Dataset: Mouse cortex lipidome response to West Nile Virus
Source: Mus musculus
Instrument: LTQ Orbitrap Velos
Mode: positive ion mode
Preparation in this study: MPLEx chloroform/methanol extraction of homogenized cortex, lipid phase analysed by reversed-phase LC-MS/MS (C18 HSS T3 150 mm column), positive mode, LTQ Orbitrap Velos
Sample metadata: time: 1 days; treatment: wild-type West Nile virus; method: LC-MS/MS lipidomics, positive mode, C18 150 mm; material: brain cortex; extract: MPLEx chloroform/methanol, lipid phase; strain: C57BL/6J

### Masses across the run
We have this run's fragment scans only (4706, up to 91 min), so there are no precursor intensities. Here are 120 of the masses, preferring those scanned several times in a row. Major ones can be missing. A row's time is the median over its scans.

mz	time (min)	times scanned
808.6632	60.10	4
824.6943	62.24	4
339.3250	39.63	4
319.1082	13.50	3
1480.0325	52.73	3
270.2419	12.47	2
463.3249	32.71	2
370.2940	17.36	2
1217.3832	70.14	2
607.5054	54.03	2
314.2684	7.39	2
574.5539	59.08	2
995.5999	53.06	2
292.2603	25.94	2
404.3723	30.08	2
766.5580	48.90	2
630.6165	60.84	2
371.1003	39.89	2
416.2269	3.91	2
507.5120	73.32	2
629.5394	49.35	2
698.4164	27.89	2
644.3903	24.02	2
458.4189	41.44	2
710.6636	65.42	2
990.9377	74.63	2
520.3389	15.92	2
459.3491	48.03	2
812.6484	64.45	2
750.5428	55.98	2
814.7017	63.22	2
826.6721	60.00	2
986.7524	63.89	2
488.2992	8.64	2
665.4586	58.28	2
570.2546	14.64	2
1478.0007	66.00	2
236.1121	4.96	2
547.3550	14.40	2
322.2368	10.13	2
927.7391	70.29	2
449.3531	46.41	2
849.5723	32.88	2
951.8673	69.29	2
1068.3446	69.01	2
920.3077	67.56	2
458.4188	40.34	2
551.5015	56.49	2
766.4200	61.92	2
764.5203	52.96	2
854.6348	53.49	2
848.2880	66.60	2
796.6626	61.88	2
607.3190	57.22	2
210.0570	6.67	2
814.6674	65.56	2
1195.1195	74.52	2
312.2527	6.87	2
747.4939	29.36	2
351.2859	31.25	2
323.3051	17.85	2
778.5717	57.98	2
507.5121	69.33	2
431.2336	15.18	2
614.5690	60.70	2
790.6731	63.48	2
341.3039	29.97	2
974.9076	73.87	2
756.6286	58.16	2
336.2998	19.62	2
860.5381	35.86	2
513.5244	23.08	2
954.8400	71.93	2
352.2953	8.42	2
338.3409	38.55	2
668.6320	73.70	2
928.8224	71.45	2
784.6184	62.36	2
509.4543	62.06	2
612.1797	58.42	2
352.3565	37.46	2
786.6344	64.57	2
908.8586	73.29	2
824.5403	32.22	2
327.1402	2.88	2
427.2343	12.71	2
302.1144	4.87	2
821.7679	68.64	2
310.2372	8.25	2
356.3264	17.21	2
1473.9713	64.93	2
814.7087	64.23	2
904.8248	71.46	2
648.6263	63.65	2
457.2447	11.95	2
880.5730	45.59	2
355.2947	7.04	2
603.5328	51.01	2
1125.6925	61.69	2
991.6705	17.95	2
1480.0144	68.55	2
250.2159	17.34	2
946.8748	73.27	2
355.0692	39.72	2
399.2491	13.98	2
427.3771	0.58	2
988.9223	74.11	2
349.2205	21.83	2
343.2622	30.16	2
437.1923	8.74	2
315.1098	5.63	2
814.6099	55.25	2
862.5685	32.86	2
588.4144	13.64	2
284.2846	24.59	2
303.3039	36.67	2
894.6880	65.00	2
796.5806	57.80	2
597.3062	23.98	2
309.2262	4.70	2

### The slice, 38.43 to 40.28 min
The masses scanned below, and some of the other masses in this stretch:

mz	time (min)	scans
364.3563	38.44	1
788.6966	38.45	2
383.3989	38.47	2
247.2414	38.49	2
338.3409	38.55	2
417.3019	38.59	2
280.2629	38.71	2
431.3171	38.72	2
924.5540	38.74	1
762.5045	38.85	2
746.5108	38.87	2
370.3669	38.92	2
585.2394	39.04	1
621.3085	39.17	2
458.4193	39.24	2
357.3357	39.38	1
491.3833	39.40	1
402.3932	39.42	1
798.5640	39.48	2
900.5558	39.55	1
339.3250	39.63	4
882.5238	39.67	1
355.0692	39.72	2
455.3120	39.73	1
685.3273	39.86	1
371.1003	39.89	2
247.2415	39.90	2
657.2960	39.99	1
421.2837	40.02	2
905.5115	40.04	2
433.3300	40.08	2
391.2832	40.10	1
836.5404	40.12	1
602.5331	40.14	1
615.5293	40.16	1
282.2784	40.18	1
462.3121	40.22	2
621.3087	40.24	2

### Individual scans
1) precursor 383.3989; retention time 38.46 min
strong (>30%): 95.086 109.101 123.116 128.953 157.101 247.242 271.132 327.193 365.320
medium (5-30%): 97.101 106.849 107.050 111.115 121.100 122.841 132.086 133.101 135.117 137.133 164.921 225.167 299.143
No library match. Formula: undetermined. Low-mass fragments fit 157.101 C12H13+, 137.133 C10H17+, 135.117 C10H15+, 133.101 C10H13+, 123.116 C9H15+, 109.101 C8H13+, 107.050 C7H7O+, 97.101 C7H13+, 95.086 C7H11+.

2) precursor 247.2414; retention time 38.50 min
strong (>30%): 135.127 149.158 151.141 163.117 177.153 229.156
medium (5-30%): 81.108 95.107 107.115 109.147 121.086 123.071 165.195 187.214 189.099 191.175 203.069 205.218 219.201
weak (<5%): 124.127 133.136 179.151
The ion is C18H31+. A better scan would help confirm this. Some main peaks are unassigned, so the spectrum may be mixed.

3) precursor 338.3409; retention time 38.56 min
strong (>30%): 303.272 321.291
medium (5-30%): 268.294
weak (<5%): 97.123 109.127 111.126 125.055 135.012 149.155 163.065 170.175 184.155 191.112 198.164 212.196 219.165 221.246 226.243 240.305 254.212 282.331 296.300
The ion is C22H44NO+. A better scan would help confirm this. Some main peaks are unassigned, so the spectrum may be mixed.

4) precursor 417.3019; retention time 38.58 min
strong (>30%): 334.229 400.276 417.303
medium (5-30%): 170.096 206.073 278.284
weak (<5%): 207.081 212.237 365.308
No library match. Tentative formulas, best first: C26H42ClN2+, score 0.48. Neutral losses: NH3 to 400.276. Low-mass fragments fit 170.096 C12H12N+.

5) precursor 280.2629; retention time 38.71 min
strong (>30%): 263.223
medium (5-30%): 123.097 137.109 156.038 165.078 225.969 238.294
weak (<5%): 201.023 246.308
Tentative composition C18H34NO+.

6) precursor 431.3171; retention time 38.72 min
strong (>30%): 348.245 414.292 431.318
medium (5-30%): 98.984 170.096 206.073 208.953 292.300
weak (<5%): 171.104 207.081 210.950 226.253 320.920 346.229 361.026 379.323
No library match. Tentative formulas, best first: C27H44ClN2+, score 0.31. Neutral losses: NH3 to 414.292. Low-mass fragments fit 170.096 C12H12N+.

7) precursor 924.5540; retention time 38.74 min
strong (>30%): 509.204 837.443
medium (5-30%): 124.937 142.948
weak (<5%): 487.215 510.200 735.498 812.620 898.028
Tentative composition C49H83NO13P+. Another ion of the same compound would help confirm this.

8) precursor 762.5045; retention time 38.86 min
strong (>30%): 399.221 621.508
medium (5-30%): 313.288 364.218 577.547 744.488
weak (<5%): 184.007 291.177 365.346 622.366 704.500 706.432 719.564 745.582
The ion is C43H73NO8P+. A better scan would help confirm this.

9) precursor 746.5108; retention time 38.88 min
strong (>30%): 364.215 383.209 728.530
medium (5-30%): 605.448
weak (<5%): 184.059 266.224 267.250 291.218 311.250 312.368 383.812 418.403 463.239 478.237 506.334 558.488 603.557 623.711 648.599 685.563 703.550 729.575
A weak lead: PE 38:6, C43H74NO8P, [M+H-H2O]+. A better scan would help confirm this. Confidence 0.63.
Peaks:
  364.215 C21H33O3P+•
  383.209 C23H29NO4+•

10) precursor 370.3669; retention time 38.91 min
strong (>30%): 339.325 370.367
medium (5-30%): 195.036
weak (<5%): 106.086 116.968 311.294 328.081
Tentative composition C23H48NO2+. Confidence 0.79.
Peaks:
  339.325 C22H43O2+ (CH5N lost)
  370.367 C23H48NO2+ precursor

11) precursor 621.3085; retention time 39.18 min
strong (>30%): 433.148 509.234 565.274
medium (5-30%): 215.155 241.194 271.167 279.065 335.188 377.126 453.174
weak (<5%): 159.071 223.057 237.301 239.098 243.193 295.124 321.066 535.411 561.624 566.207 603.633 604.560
The ion is C33H51O7P2+. A better scan would help confirm this.

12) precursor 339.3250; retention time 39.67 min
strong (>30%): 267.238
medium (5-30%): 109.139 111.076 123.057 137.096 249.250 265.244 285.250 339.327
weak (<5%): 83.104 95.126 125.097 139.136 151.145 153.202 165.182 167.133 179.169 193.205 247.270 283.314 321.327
The ion is C22H43O2+. A better scan would help confirm this. Some main peaks are unassigned, so the spectrum may be mixed.

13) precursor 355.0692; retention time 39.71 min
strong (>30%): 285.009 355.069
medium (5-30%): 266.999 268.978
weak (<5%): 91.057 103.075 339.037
Likely siloxane background ion. Confidence 0.95.

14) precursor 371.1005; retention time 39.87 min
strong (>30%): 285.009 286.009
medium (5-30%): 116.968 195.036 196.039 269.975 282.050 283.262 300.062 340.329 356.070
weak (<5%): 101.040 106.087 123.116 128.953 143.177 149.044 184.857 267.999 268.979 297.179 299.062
Likely siloxane background ion. A better scan would help confirm this. Confidence 0.93.

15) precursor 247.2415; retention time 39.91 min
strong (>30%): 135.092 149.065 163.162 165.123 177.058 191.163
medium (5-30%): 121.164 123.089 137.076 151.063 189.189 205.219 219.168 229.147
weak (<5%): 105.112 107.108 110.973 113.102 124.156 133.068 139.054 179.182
The ion is C18H31+. A better scan would help confirm this. Some main peaks are unassigned, so the spectrum may be mixed.

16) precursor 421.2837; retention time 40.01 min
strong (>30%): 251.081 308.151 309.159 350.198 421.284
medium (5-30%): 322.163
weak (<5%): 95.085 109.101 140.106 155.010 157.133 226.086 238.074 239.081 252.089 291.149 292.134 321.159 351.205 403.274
Ion C27H37N2O2+, likely [M+H]+ of C27H36N2O2; structure open. Confidence 1.00. Likely class: Anthracenes.
Peaks:
  251.081 C15H11N2O2+
  308.151 C19H20N2O2+•
  309.159 C19H21N2O2+
  321.159 C20H21N2O2+
  350.198 C22H26N2O2+•
  351.205 C22H27N2O2+ (C5H10 lost)
  403.274 C27H35N2O+ (H2O lost)
  421.284 C27H37N2O2+ precursor
Candidates for C27H36N2O2 [M+H]+, with the chance of each:
  0.14 CCCCCCCCNc1ccc(NCCCCC)c2c1C(=O)c1ccccc1C2=O (in silico)
  0.06 1-(2-ethylhexylamino)-4-(pentylamino)anthracene-9,10-dione, CCCCCNc1ccc(NCC(CC)CCCC)c2c1C(=O)c1ccccc1C2=O
  0.04 CCCCC(CC)CNc1ccc(NCCC(C)C)c2c1C(=O)c1ccccc1C2=O
  0.76 something else

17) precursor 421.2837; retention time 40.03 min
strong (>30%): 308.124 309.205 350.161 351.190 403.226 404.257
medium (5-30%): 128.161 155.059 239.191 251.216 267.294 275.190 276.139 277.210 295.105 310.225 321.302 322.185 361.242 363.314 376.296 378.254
The ion is C27H37N2O2+. A better scan would help confirm this.

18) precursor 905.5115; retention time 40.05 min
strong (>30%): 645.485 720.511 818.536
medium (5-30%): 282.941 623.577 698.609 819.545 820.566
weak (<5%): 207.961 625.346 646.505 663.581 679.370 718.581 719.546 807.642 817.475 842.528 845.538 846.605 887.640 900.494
A weak lead: PI 38:6, C47H79O13P, [M+Na]+. Confidence 0.57.
Peaks:
  623.577 C43H75O2+

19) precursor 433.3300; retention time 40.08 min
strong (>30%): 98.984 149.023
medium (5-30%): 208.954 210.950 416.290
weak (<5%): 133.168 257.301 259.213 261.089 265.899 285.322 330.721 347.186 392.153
Tentative composition C27H45O4+. Some main peaks are unassigned, so the spectrum may be mixed.

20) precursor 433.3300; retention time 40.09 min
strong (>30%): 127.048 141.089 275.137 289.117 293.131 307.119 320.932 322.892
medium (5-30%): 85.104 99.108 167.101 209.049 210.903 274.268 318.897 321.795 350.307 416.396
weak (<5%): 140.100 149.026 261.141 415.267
Tentative composition C27H45O4+. Another ion of the same compound would help confirm this. Some main peaks are unassigned, so the spectrum may be mixed.

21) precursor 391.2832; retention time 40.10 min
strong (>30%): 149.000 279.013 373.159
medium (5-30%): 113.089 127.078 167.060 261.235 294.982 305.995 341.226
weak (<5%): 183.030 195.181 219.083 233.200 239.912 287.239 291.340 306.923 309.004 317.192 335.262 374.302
The ion is C24H39O4+. A better scan would help confirm this. Some main peaks are unassigned, so the spectrum may be mixed.

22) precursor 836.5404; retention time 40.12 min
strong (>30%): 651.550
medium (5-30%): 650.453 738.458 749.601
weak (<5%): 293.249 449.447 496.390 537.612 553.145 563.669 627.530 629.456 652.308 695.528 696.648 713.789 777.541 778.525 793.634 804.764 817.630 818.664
A weak lead: PS 40:6, C46H78NO10P, [M+H]+. A better scan would help confirm this. Confidence 0.69.
Peaks:
  650.453 C37H65NO6P+

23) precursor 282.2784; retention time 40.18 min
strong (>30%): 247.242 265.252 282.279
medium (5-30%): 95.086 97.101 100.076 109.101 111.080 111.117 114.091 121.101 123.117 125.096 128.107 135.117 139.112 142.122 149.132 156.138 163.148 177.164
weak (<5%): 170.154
A weak lead: FA 18:1 amide, C18H35NO, [M+H]+. Confidence 0.51.
Peaks:
  95.086 C7H11+
  97.101 C7H13+
  100.076 C5H10NO+
  109.101 C8H13+
  111.080 C7H11O+
  111.117 C8H15+
  114.091 C6H12NO+
  121.101 C9H13+
  123.117 C9H15+
  125.096 C8H13O+
  128.107 C7H14NO+
  135.117 C10H15+
  139.112 C9H15O+
  142.122 C8H16NO+
  149.132 C11H17+
  156.138 C9H18NO+
  170.154 C10H20NO+
  247.242 C18H31+ (H2O + NH3 lost)
  265.252 C18H33O+ (NH3 lost)
  282.279 C18H36NO+ precursor

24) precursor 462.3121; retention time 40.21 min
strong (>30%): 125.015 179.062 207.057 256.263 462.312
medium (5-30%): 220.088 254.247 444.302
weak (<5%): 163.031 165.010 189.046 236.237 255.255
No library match. Tentative formulas, best first: C27H45NO3P+, score 0.84; C28H45ClNO2+, score 0.16. The first would be C27H44NO3P as [M+H]+. Neutral losses: H2O to 444.302.

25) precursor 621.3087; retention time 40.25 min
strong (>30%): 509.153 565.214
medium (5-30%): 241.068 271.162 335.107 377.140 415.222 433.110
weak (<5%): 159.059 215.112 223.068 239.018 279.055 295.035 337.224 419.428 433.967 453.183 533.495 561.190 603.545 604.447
The ion is C33H51O7P2+. A better scan would help confirm this. Some main peaks are unassigned, so the spectrum may be mixed.

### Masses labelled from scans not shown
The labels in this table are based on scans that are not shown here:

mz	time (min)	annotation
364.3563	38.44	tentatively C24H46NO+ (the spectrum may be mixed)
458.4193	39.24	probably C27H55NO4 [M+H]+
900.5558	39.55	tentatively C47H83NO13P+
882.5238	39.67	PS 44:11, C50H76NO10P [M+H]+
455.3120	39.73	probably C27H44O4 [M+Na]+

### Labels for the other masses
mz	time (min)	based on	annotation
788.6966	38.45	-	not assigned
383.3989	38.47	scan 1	not assigned
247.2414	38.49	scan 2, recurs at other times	probably C18H31+ (the spectrum may be mixed) (perhaps background, or a peak's tail)
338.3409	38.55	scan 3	probably C22H44NO+ (the spectrum may be mixed)
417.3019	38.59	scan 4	not assigned
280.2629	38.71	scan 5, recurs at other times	tentatively C18H34NO+ (perhaps background, or a peak's tail)
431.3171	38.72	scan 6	not assigned
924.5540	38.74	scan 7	tentatively C49H83NO13P+
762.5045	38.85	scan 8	probably C43H73NO8P+
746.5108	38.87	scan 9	tentatively PE 38:6, C43H74NO8P [M+H-H2O]+
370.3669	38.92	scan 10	tentatively C23H48NO2+
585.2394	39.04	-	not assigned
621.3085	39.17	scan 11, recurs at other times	probably C33H51O7P2+ (perhaps background, or a peak's tail)
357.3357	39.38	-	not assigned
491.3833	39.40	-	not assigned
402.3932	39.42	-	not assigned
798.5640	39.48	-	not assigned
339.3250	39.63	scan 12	probably C22H43O2+ (the spectrum may be mixed)
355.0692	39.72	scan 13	probably a siloxane background ion
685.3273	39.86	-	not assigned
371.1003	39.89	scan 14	probably a siloxane background ion
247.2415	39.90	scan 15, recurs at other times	probably C18H31+ (the spectrum may be mixed) (perhaps background, or a peak's tail)
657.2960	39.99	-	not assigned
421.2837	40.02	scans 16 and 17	probably C27H36N2O2 [M+H]+
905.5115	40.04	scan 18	tentatively PI 38:6, C47H79O13P [M+Na]+
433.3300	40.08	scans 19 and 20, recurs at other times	tentatively C27H45O4+ (the spectrum may be mixed) (perhaps background, or a peak's tail)
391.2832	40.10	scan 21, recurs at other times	probably C24H39O4+ (the spectrum may be mixed) (perhaps background, or a peak's tail)
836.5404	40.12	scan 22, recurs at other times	tentatively PS 40:6, C46H78NO10P [M+H]+ (perhaps background, or a peak's tail)
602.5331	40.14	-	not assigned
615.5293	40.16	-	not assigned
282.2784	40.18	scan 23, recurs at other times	tentatively FA 18:1 amide, C18H35NO [M+H]+, usually a lab contaminant (perhaps background, or a peak's tail)
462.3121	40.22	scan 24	not assigned
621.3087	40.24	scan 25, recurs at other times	probably C33H51O7P2+ (the spectrum may be mixed) (perhaps background, or a peak's tail)